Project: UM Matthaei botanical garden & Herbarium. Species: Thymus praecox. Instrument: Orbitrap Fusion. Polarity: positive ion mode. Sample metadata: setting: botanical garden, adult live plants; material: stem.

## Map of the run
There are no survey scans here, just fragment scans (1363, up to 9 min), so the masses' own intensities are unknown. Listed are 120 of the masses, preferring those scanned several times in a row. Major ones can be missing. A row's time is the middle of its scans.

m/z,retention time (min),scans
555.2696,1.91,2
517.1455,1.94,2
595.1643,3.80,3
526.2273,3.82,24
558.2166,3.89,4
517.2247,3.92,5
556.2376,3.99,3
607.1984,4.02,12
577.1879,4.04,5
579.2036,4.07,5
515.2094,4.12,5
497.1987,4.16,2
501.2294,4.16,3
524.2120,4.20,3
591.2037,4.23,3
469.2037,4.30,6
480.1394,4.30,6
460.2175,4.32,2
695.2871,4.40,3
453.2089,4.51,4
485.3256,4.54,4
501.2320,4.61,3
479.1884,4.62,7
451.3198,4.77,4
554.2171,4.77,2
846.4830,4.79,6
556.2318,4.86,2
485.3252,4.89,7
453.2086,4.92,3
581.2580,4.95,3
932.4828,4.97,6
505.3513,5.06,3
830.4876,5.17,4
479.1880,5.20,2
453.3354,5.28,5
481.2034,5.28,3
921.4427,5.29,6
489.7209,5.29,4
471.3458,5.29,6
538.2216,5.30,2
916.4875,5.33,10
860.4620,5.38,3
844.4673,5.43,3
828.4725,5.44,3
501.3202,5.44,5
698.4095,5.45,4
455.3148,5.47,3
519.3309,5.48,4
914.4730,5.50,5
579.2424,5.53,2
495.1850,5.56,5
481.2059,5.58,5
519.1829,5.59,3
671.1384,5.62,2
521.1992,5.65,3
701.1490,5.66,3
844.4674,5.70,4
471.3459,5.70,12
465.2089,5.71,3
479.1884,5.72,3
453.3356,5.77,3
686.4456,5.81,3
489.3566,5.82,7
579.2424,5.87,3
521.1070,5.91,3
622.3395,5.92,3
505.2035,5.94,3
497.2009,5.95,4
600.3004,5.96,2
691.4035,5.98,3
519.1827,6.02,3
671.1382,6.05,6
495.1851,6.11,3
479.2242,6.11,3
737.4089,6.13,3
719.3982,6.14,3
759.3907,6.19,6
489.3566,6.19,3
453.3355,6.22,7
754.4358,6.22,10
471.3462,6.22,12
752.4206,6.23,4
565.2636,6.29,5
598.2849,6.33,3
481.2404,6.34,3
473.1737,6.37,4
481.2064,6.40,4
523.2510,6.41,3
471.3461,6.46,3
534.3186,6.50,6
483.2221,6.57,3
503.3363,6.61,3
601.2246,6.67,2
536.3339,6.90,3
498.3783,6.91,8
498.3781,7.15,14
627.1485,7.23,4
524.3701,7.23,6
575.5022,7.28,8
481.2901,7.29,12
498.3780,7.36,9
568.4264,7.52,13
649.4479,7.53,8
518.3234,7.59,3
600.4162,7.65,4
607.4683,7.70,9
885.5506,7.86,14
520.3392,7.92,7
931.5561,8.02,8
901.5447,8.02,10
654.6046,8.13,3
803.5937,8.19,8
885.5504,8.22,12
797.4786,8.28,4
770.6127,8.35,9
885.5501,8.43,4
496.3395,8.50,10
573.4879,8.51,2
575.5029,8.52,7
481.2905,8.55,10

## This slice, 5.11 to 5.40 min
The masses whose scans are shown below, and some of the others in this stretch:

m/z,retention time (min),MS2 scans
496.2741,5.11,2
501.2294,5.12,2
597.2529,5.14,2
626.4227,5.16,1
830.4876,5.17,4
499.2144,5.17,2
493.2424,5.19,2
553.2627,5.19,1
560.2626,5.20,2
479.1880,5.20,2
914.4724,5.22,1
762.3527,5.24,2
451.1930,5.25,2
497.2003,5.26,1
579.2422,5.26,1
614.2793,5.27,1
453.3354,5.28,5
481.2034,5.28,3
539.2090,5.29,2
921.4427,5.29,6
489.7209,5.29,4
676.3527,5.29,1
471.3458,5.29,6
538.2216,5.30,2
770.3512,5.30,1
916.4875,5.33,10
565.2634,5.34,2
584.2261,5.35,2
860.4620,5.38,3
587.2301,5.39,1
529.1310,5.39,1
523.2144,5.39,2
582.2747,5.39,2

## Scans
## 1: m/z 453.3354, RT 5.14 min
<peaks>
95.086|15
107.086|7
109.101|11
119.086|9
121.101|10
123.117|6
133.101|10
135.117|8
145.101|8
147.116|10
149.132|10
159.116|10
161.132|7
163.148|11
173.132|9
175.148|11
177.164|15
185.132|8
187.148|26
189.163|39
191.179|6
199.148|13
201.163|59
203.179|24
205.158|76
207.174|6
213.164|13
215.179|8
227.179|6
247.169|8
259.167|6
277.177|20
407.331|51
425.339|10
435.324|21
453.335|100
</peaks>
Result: Ion formula C30H45O3+; adduct and structure open. Class: Prenol lipids.
Annotated peaks:
  m/z 95.086 C7H11+
  m/z 107.086 C8H11+
  m/z 109.101 C8H13+
  m/z 119.086 C9H11+
  m/z 121.101 C9H13+
  m/z 123.117 C9H15+
  m/z 133.101 C10H13+
  m/z 135.117 C10H15+
  m/z 145.101 C11H13+
  m/z 147.116 C11H15+
  m/z 149.132 C11H17+
  m/z 159.116 C12H15+
  m/z 161.132 C12H17+
  m/z 163.148 C12H19+
  m/z 173.132 C13H17+
  m/z 175.148 C13H19+
  m/z 177.164 C13H21+
  m/z 185.132 C14H17+
  m/z 187.148 C14H19+
  m/z 189.163 C14H21+
  m/z 191.179 C14H23+
  m/z 199.148 C15H19+
  m/z 201.163 C15H21+
  m/z 203.179 C15H23+
  m/z 205.158 C14H21O+
  m/z 207.174 C14H23O+
  m/z 213.164 C16H21+
  m/z 215.179 C16H23+
  m/z 227.179 C17H23+
  m/z 247.169 C16H23O2+
  m/z 407.331 C29H43O+ loss of CH2O2
  m/z 425.339 C29H45O2+ loss of CO
  m/z 435.324 C30H43O2+ loss of H2O
  m/z 453.335 precursor

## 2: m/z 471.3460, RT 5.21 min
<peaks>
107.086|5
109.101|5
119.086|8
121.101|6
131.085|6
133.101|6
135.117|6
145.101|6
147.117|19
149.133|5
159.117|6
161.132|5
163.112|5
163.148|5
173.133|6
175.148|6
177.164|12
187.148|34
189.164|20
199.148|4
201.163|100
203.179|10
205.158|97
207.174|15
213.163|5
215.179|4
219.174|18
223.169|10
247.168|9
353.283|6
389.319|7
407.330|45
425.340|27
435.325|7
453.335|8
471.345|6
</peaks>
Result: Ion formula C30H47O4+; adduct and structure open. Class: Prenol lipids.
Annotated peaks:
  m/z 107.086 C8H11+
  m/z 109.101 C8H13+
  m/z 119.086 C9H11+
  m/z 121.101 C9H13+
  m/z 131.085 C10H11+
  m/z 133.101 C10H13+
  m/z 135.117 C10H15+
  m/z 145.101 C11H13+
  m/z 147.117 C11H15+
  m/z 149.133 C11H17+
  m/z 159.117 C12H15+
  m/z 161.132 C12H17+
  m/z 163.112 C11H15O+
  m/z 163.148 C12H19+
  m/z 173.133 C13H17+
  m/z 175.148 C13H19+
  m/z 177.164 C13H21+
  m/z 187.148 C14H19+
  m/z 189.164 C14H21+
  m/z 199.148 C15H19+
  m/z 201.163 C15H21+
  m/z 203.179 C15H23+
  m/z 205.158 C14H21O+
  m/z 207.174 C14H23O+
  m/z 213.163 C16H21+
  m/z 215.179 C16H23+
  m/z 219.174 C15H23O+
  m/z 223.169 C14H23O2+
  m/z 247.168 C16H23O2+
  m/z 353.283 C25H37O+
  m/z 389.319 C29H41+
  m/z 407.330 C29H43O+ loss of CH2O2 + H2O
  m/z 425.340 C29H45O2+ loss of CH2O2
  m/z 435.325 C30H43O2+ loss of 2 H2O
  m/z 453.335 C30H45O3+ loss of H2O
  m/z 471.345 precursor

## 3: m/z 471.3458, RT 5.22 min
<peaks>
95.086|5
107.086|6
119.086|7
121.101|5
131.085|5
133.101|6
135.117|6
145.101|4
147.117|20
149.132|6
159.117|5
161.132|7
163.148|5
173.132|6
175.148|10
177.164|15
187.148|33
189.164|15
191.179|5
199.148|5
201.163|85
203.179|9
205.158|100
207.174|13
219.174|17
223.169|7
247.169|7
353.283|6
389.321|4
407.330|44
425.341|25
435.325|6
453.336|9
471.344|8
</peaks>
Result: Ion formula C30H47O4+; adduct and structure open. Class: Prenol lipids.
Annotated peaks:
  m/z 95.086 C7H11+
  m/z 107.086 C8H11+
  m/z 119.086 C9H11+
  m/z 121.101 C9H13+
  m/z 131.085 C10H11+
  m/z 133.101 C10H13+
  m/z 135.117 C10H15+
  m/z 145.101 C11H13+
  m/z 147.117 C11H15+
  m/z 149.132 C11H17+
  m/z 159.117 C12H15+
  m/z 161.132 C12H17+
  m/z 163.148 C12H19+
  m/z 173.132 C13H17+
  m/z 175.148 C13H19+
  m/z 177.164 C13H21+
  m/z 187.148 C14H19+
  m/z 189.164 C14H21+
  m/z 191.179 C14H23+
  m/z 199.148 C15H19+
  m/z 201.163 C15H21+
  m/z 203.179 C15H23+
  m/z 205.158 C14H21O+
  m/z 207.174 C14H23O+
  m/z 219.174 C15H23O+
  m/z 223.169 C14H23O2+
  m/z 247.169 C16H23O2+
  m/z 353.283 C25H37O+
  m/z 389.321 C29H41+
  m/z 407.330 C29H43O+ loss of CH2O2 + H2O
  m/z 425.341 C29H45O2+ loss of CH2O2
  m/z 435.325 C30H43O2+ loss of 2 H2O
  m/z 453.336 C30H45O3+ loss of H2O
  m/z 471.344 precursor

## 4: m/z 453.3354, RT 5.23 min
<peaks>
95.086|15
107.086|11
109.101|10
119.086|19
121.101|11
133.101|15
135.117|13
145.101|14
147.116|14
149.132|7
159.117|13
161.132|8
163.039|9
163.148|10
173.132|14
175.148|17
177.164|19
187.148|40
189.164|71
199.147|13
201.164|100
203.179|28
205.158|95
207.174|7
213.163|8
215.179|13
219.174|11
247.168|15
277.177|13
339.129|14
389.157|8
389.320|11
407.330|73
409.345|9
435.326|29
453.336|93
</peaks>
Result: Ion formula C30H45O3+; adduct and structure open. Class: Prenol lipids.
Annotated peaks:
  m/z 95.086 C7H11+
  m/z 107.086 C8H11+
  m/z 109.101 C8H13+
  m/z 119.086 C9H11+
  m/z 121.101 C9H13+
  m/z 133.101 C10H13+
  m/z 135.117 C10H15+
  m/z 145.101 C11H13+
  m/z 147.116 C11H15+
  m/z 149.132 C11H17+
  m/z 159.117 C12H15+
  m/z 161.132 C12H17+
  m/z 163.039 C9H7O3+
  m/z 163.148 C12H19+
  m/z 173.132 C13H17+
  m/z 175.148 C13H19+
  m/z 177.164 C13H21+
  m/z 187.148 C14H19+
  m/z 189.164 C14H21+
  m/z 199.147 C15H19+
  m/z 201.164 C15H21+
  m/z 203.179 C15H23+
  m/z 205.158 C14H21O+
  m/z 207.174 C14H23O+
  m/z 213.163 C16H21+
  m/z 215.179 C16H23+
  m/z 219.174 C15H23O+
  m/z 247.168 C16H23O2+
  m/z 389.320 C29H41+ loss of CH2O2 + H2O
  m/z 407.330 C29H43O+ loss of CH2O2
  m/z 409.345 C29H45O+ loss of CO2
  m/z 435.326 C30H43O2+ loss of H2O
  m/z 453.336 precursor

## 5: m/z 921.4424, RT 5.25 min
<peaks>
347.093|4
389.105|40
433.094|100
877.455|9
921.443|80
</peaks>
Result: Ion formula probably C45H70NaO18+.
Annotated peaks:
  m/z 347.093 C12H20NaO10+
  m/z 389.105 C14H22NaO11+
  m/z 433.094 C15H22NaO13+
  m/z 877.455 C44H70NaO16+ loss of CO2
  m/z 921.443 precursor

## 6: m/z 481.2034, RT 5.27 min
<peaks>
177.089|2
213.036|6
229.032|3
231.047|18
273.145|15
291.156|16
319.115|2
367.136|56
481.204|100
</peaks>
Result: Ion C22H34NaO10+, likely [M+Na]+ of C22H34O10; structure open.
Annotated peaks:
  m/z 177.089 C9H14NaO2+
  m/z 213.036 C7H10NaO6+
  m/z 229.032 C7H10NaO7+
  m/z 231.047 C7H12NaO7+
  m/z 273.145 C15H22NaO3+
  m/z 291.156 C15H24NaO4+
  m/z 319.115 C15H20NaO6+
  m/z 367.136 C16H24NaO8+
  m/z 481.204 precursor

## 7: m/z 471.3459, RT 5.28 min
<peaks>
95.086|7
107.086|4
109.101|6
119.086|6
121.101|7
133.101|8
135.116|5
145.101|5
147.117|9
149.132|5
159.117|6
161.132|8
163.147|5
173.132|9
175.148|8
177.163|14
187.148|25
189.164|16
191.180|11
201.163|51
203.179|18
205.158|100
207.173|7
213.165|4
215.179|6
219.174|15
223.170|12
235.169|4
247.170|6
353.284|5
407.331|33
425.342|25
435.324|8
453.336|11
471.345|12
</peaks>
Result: Ion formula C30H47O4+; adduct and structure open.
Annotated peaks:
  m/z 95.086 C7H11+
  m/z 107.086 C8H11+
  m/z 109.101 C8H13+
  m/z 119.086 C9H11+
  m/z 121.101 C9H13+
  m/z 133.101 C10H13+
  m/z 135.116 C10H15+
  m/z 145.101 C11H13+
  m/z 147.117 C11H15+
  m/z 149.132 C11H17+
  m/z 159.117 C12H15+
  m/z 161.132 C12H17+
  m/z 163.147 C12H19+
  m/z 173.132 C13H17+
  m/z 175.148 C13H19+
  m/z 177.163 C13H21+
  m/z 187.148 C14H19+
  m/z 189.164 C14H21+
  m/z 191.180 C14H23+
  m/z 201.163 C15H21+
  m/z 203.179 C15H23+
  m/z 205.158 C14H21O+
  m/z 207.173 C14H23O+
  m/z 215.179 C16H23+
  m/z 219.174 C15H23O+
  m/z 223.170 C14H23O2+
  m/z 235.169 C15H23O2+
  m/z 247.170 C16H23O2+
  m/z 353.284 C25H37O+
  m/z 407.331 C29H43O+ loss of CH2O2 + H2O
  m/z 425.342 C29H45O2+ loss of CH2O2
  m/z 435.324 C30H43O2+ loss of 2 H2O
  m/z 453.336 C30H45O3+ loss of H2O
  m/z 471.345 precursor

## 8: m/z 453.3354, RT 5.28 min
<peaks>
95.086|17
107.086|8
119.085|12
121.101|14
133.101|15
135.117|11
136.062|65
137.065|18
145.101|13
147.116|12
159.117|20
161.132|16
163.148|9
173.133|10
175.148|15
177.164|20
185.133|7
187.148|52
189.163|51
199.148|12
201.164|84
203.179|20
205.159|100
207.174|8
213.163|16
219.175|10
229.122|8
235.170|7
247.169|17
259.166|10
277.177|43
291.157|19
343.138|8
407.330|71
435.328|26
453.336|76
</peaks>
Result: Ion formula C30H45O3+; adduct and structure open. Class: Prenol lipids.
Annotated peaks:
  m/z 95.086 C7H11+
  m/z 107.086 C8H11+
  m/z 119.085 C9H11+
  m/z 121.101 C9H13+
  m/z 133.101 C10H13+
  m/z 135.117 C10H15+
  m/z 145.101 C11H13+
  m/z 147.116 C11H15+
  m/z 159.117 C12H15+
  m/z 161.132 C12H17+
  m/z 163.148 C12H19+
  m/z 173.133 C13H17+
  m/z 175.148 C13H19+
  m/z 177.164 C13H21+
  m/z 185.133 C14H17+
  m/z 187.148 C14H19+
  m/z 189.163 C14H21+
  m/z 199.148 C15H19+
  m/z 201.164 C15H21+
  m/z 203.179 C15H23+
  m/z 205.159 C14H21O+
  m/z 207.174 C14H23O+
  m/z 213.163 C16H21+
  m/z 219.175 C15H23O+
  m/z 229.122 C15H17O2+
  m/z 235.170 C15H23O2+
  m/z 247.169 C16H23O2+
  m/z 407.330 C29H43O+ loss of CH2O2
  m/z 453.336 precursor

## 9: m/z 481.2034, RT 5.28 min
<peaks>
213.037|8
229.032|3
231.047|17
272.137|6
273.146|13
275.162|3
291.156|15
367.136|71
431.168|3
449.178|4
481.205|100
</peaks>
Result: Ion C22H34NaO10+, likely [M+Na]+ of C22H34O10; structure open.
Annotated peaks:
  m/z 213.037 C7H10NaO6+
  m/z 229.032 C7H10NaO7+
  m/z 231.047 C7H12NaO7+
  m/z 273.146 C15H22NaO3+
  m/z 275.162 C15H24NaO3+
  m/z 291.156 C15H24NaO4+
  m/z 367.136 C16H24NaO8+
  m/z 449.178 C21H30NaO9+ loss of CH4O
  m/z 481.205 precursor

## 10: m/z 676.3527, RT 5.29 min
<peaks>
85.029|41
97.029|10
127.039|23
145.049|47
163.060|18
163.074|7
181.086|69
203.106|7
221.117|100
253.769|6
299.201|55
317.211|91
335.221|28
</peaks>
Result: Ion C32H54NO14+, likely [M+NH4]+ of C32H50O14; structure open. Class: Prenol lipids.
Annotated peaks:
  m/z 85.029 C4H5O2+
  m/z 97.029 C5H5O2+
  m/z 127.039 C6H7O3+
  m/z 145.049 C6H9O4+
  m/z 163.060 C6H11O5+
  m/z 163.074 C10H11O2+
  m/z 181.086 C10H13O3+
  m/z 203.106 C13H15O2+
  m/z 221.117 C13H17O3+
  m/z 299.201 C20H27O2+
  m/z 317.211 C20H29O3+
  m/z 335.221 C20H31O4+

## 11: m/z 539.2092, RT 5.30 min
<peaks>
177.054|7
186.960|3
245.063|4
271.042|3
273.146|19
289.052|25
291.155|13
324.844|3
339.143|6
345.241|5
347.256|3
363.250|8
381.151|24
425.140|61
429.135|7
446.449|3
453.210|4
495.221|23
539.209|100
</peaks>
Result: Ion C24H36NaO12+, likely [M+Na]+ of C24H36O12; structure open.
Annotated peaks:
  m/z 177.054 C10H9O3+
  m/z 245.063 C8H14NaO7+
  m/z 271.042 C9H12NaO8+
  m/z 273.146 C15H22NaO3+
  m/z 289.052 C9H14NaO9+
  m/z 291.155 C15H24NaO4+
  m/z 381.151 C17H26NaO8+
  m/z 425.140 C18H26NaO10+
  m/z 429.135 C17H26NaO11+
  m/z 453.210 C21H34NaO9+ loss of C3H2O3
  m/z 495.221 C23H36NaO10+ loss of CO2
  m/z 539.209 precursor

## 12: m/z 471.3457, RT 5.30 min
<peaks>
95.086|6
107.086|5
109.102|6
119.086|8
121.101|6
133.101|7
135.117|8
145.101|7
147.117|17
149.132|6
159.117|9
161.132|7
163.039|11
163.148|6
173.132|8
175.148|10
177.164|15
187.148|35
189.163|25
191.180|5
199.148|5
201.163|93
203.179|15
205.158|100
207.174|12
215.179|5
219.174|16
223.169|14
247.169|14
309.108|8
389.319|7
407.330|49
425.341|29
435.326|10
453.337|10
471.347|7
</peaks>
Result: Ion formula C30H47O4+; adduct and structure open. Class: Prenol lipids.
Annotated peaks:
  m/z 95.086 C7H11+
  m/z 107.086 C8H11+
  m/z 109.102 C8H13+
  m/z 119.086 C9H11+
  m/z 121.101 C9H13+
  m/z 133.101 C10H13+
  m/z 135.117 C10H15+
  m/z 145.101 C11H13+
  m/z 147.117 C11H15+
  m/z 149.132 C11H17+
  m/z 159.117 C12H15+
  m/z 161.132 C12H17+
  m/z 163.039 C9H7O3+
  m/z 163.148 C12H19+
  m/z 173.132 C13H17+
  m/z 175.148 C13H19+
  m/z 177.164 C13H21+
  m/z 187.148 C14H19+
  m/z 189.163 C14H21+
  m/z 191.180 C14H23+
  m/z 199.148 C15H19+
  m/z 201.163 C15H21+
  m/z 203.179 C15H23+
  m/z 205.158 C14H21O+
  m/z 207.174 C14H23O+
  m/z 215.179 C16H23+
  m/z 219.174 C15H23O+
  m/z 223.169 C14H23O2+
  m/z 247.169 C16H23O2+
  m/z 389.319 C29H41+
  m/z 407.330 C29H43O+ loss of CH2O2 + H2O
  m/z 425.341 C29H45O2+ loss of CH2O2
  m/z 435.326 C30H43O2+ loss of 2 H2O
  m/z 453.337 C30H45O3+ loss of H2O
  m/z 471.347 precursor

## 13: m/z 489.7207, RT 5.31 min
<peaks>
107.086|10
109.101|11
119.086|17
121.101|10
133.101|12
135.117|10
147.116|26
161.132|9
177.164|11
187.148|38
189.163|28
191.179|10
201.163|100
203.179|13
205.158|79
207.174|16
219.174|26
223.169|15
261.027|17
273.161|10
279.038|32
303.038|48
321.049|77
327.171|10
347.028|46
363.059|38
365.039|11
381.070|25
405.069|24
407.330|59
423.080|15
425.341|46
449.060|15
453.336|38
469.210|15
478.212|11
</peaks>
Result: Low-mass fragments fit 161.132 C12H17+, 147.116 C11H15+, 135.117 C10H15+, 133.101 C10H13+, 121.101 C9H13+, 119.086 C9H11+, 109.101 C8H13+, 107.086 C8H11+. No formula scored well. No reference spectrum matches.

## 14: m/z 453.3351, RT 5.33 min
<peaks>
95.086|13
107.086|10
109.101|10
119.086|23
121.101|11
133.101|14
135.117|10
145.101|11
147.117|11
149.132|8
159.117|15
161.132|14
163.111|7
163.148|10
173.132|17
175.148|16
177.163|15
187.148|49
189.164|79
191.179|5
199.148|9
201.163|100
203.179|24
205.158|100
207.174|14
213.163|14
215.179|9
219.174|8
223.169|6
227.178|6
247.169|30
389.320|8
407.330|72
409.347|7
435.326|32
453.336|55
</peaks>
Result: Ion formula C30H45O3+; adduct and structure open.
Annotated peaks:
  m/z 95.086 C7H11+
  m/z 107.086 C8H11+
  m/z 109.101 C8H13+
  m/z 119.086 C9H11+
  m/z 121.101 C9H13+
  m/z 133.101 C10H13+
  m/z 135.117 C10H15+
  m/z 145.101 C11H13+
  m/z 147.117 C11H15+
  m/z 149.132 C11H17+
  m/z 159.117 C12H15+
  m/z 161.132 C12H17+
  m/z 163.111 C11H15O+
  m/z 163.148 C12H19+
  m/z 173.132 C13H17+
  m/z 175.148 C13H19+
  m/z 177.163 C13H21+
  m/z 187.148 C14H19+
  m/z 189.164 C14H21+
  m/z 191.179 C14H23+
  m/z 199.148 C15H19+
  m/z 201.163 C15H21+
  m/z 203.179 C15H23+
  m/z 205.158 C14H21O+
  m/z 207.174 C14H23O+
  m/z 213.163 C16H21+
  m/z 215.179 C16H23+
  m/z 219.174 C15H23O+
  m/z 223.169 C14H23O2+
  m/z 227.178 C17H23+
  m/z 247.169 C16H23O2+
  m/z 389.320 C29H41+ loss of CH2O2 + H2O
  m/z 407.330 C29H43O+ loss of CH2O2
  m/z 409.347 C29H45O+ loss of CO2
  m/z 435.326 C30H43O2+ loss of H2O
  m/z 453.336 precursor

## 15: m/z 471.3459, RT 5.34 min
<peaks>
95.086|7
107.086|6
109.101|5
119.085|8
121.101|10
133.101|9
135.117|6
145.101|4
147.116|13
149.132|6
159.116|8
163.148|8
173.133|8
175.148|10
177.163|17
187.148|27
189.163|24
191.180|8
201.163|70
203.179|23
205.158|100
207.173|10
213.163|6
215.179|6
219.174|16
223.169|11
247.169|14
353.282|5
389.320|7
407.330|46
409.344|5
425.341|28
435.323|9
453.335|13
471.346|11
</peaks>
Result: Ion formula C30H47O4+; adduct and structure open. Class: Prenol lipids.
Annotated peaks:
  m/z 95.086 C7H11+
  m/z 107.086 C8H11+
  m/z 109.101 C8H13+
  m/z 119.085 C9H11+
  m/z 121.101 C9H13+
  m/z 133.101 C10H13+
  m/z 135.117 C10H15+
  m/z 145.101 C11H13+
  m/z 147.116 C11H15+
  m/z 149.132 C11H17+
  m/z 159.116 C12H15+
  m/z 163.148 C12H19+
  m/z 173.133 C13H17+
  m/z 175.148 C13H19+
  m/z 177.163 C13H21+
  m/z 187.148 C14H19+
  m/z 189.163 C14H21+
  m/z 191.180 C14H23+
  m/z 201.163 C15H21+
  m/z 203.179 C15H23+
  m/z 205.158 C14H21O+
  m/z 207.173 C14H23O+
  m/z 213.163 C16H21+
  m/z 215.179 C16H23+
  m/z 219.174 C15H23O+
  m/z 223.169 C14H23O2+
  m/z 247.169 C16H23O2+
  m/z 353.282 C25H37O+
  m/z 389.320 C29H41+
  m/z 407.330 C29H43O+ loss of CH2O2 + H2O
  m/z 409.344 C29H45O+ loss of CH2O3
  m/z 425.341 C29H45O2+ loss of CH2O2
  m/z 435.323 C30H43O2+ loss of 2 H2O
  m/z 453.335 C30H45O3+ loss of H2O
  m/z 471.346 precursor

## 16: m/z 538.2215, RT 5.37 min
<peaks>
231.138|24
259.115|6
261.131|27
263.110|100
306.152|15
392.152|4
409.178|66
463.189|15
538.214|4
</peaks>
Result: Ion C25H36N3O8S+, likely [M+H]+ of C25H35N3O8S; structure open.
Annotated peaks:
  m/z 231.138 C15H19O2+
  m/z 259.115 C16H19OS+
  m/z 261.131 C16H21OS+
  m/z 263.110 C15H19O2S+
  m/z 306.152 C17H24NO2S+
  m/z 392.152 C20H26NO5S+
  m/z 409.178 C20H29N2O5S+
  m/z 463.189 C23H31N2O6S+ loss of C2H5NO2
Chance of each structure for C25H35N3O8S [M+H]+:
  16% C=C1CCC2C(CSCC(NC(=O)CCC(N)C(=O)O)C(=O)NCC(=O)O)C(=O)OC2C2C(=C)CCC12
  5% Cc1c(O)c2c(c(C)c1CCSCC(NC(=O)CCC(N)C(=O)O)C(=O)NCC(=O)O)C(=O)C(C)(C)C2 (in silico)
  3% CC1=CCCC2(C)CC3OC(=O)C(CSCC(NC(=O)CCC(N)C(=O)O)C(=O)NCC(=O)O)C3C=C12 (in silico)
  76% other

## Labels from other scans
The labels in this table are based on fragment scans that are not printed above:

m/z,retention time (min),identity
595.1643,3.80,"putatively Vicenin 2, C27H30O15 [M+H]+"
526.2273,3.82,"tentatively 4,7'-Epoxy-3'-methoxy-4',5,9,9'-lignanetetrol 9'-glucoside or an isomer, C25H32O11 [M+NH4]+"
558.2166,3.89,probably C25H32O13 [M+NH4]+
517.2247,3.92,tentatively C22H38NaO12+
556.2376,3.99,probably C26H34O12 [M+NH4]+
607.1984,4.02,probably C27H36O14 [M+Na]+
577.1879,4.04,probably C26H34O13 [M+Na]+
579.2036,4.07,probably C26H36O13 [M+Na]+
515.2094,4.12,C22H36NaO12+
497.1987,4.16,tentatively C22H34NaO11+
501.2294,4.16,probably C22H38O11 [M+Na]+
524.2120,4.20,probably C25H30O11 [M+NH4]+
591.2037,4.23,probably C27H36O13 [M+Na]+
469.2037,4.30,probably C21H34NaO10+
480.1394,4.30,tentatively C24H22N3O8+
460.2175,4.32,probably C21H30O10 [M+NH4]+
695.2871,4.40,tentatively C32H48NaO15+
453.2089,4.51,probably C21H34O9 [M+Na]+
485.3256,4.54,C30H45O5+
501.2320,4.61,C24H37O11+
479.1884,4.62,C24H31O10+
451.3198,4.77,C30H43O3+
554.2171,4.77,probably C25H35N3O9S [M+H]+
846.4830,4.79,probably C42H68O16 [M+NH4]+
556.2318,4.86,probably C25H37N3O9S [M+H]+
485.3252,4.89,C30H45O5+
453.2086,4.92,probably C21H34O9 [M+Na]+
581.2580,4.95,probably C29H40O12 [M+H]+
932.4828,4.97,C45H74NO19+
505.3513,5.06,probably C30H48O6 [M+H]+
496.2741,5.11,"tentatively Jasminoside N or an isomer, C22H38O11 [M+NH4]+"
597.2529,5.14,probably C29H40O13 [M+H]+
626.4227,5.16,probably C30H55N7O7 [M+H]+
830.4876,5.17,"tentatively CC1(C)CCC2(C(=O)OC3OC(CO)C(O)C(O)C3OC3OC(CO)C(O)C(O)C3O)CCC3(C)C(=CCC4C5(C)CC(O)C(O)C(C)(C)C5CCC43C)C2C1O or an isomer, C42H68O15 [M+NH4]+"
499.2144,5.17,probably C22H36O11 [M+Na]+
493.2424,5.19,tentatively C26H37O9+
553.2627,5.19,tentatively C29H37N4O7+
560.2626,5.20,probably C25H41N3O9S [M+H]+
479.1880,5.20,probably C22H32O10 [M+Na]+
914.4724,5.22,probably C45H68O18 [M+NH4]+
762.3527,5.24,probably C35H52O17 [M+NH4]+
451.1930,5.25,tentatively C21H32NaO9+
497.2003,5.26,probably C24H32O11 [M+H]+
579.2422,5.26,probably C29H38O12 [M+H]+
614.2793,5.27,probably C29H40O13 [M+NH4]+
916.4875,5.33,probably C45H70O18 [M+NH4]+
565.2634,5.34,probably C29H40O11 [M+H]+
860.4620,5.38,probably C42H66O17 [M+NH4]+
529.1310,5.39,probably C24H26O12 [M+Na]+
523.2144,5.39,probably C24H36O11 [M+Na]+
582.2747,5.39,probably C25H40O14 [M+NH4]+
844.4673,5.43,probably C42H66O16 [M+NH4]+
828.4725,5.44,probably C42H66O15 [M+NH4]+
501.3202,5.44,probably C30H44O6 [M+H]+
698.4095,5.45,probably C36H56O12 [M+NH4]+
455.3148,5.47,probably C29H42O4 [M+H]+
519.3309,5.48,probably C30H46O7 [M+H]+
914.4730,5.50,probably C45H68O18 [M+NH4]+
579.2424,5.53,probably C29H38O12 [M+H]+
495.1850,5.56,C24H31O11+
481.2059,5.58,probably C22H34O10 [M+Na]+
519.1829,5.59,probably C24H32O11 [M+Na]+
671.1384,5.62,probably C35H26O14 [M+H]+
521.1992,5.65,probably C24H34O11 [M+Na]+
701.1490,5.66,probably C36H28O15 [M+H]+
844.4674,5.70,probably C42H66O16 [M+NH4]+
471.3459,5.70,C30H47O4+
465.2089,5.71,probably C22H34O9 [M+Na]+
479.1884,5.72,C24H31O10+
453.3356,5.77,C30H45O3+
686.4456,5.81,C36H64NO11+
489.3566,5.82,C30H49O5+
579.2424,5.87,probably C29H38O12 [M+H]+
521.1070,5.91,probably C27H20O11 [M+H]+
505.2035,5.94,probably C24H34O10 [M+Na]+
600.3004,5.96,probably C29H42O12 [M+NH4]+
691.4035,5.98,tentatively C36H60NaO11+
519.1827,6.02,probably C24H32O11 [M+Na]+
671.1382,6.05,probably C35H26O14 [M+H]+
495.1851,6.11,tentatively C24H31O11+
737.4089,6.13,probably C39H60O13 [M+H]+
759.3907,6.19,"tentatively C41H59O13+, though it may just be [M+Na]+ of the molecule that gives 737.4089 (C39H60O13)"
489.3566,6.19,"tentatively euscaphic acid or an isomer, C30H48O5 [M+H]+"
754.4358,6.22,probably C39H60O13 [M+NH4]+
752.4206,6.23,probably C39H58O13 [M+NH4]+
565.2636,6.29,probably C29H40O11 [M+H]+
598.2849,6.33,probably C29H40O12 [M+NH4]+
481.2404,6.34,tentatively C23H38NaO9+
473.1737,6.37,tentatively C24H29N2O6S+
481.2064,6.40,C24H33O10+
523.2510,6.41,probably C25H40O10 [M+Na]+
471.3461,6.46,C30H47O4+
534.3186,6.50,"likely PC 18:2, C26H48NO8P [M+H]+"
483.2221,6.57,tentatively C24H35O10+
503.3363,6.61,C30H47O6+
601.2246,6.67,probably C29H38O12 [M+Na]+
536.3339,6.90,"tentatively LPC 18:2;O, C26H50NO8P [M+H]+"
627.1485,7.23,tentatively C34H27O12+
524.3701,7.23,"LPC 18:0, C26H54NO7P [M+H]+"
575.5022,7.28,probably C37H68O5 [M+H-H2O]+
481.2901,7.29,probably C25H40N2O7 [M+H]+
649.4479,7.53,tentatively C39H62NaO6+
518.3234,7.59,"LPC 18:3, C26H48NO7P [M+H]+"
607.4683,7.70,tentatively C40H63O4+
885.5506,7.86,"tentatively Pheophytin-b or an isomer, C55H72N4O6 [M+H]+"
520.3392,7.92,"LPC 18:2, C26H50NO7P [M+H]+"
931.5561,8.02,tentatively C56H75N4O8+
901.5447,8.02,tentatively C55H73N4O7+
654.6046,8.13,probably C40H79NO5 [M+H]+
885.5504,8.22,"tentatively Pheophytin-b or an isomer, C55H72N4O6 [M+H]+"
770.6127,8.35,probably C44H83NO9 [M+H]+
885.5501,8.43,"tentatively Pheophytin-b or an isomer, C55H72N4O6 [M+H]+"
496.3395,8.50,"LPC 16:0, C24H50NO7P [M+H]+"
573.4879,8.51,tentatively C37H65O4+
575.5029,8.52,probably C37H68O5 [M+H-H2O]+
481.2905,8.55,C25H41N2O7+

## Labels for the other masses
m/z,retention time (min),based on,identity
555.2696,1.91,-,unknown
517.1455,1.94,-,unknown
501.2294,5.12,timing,probably [M+Na]+ of the molecule that gives 496.2741 (tentatively Jasminoside N or an isomer)
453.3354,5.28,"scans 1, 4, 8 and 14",C30H45O3+
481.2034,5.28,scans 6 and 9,probably C22H34O10 [M+Na]+
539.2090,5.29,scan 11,probably C24H36O12 [M+Na]+
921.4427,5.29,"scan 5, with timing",probably [M+Na]+ of the molecule that gives 916.4875 (C45H70O18)
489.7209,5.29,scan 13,unknown
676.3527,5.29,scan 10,probably C32H50O14 [M+NH4]+
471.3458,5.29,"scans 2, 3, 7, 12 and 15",C30H47O4+
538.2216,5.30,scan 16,probably C25H35N3O8S [M+H]+
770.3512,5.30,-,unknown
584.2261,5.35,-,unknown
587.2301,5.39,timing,probably [M+Na]+ of the molecule that gives 582.2747 (C25H40O14)
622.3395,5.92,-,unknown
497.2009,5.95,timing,probably [M+H]+ of the molecule that gives 519.1827 (C24H32O11)
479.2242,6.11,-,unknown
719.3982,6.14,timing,probably [M+H-H2O]+ of the molecule that gives 737.4089 (C39H60O13)
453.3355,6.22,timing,probably [M+H-2H2O]+ of the molecule that gives 489.3566 (tentatively euscaphic acid or an isomer)
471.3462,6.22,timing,probably [M+H-H2O]+ of the molecule that gives 489.3566 (tentatively euscaphic acid or an isomer)
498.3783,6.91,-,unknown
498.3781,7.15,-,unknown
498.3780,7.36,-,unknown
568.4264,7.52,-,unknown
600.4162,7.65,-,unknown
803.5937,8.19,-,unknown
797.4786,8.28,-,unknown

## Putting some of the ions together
- At 5.11 min, 2 masses probably come from one molecule, tentatively Jasminoside N or an isomer (C22H38O11): 496.2741 [M+NH4]+ and 501.2294 [M+Na]+.
- At 5.33 min, 2 masses probably come from one molecule, C45H70O18: 916.4875 [M+NH4]+ and 921.4427 [M+Na]+.
- At 5.39 min, 2 masses probably come from one molecule, C25H40O14: 582.2747 [M+NH4]+ and 587.2301 [M+Na]+.
- At 6.02 min, 2 masses probably come from one molecule, C24H32O11: 519.1827 [M+Na]+ and 497.2009 [M+H]+.
- At 6.13 min, 2 masses probably come from one molecule, C39H60O13: 737.4089 [M+H]+ and 719.3982 [M+H-H2O]+.
- At 6.19 min, 3 masses probably come from one molecule, tentatively euscaphic acid or an isomer (C30H48O5): 489.3566 [M+H]+, 471.3462 [M+H-H2O]+ and 453.3355 [M+H-2H2O]+.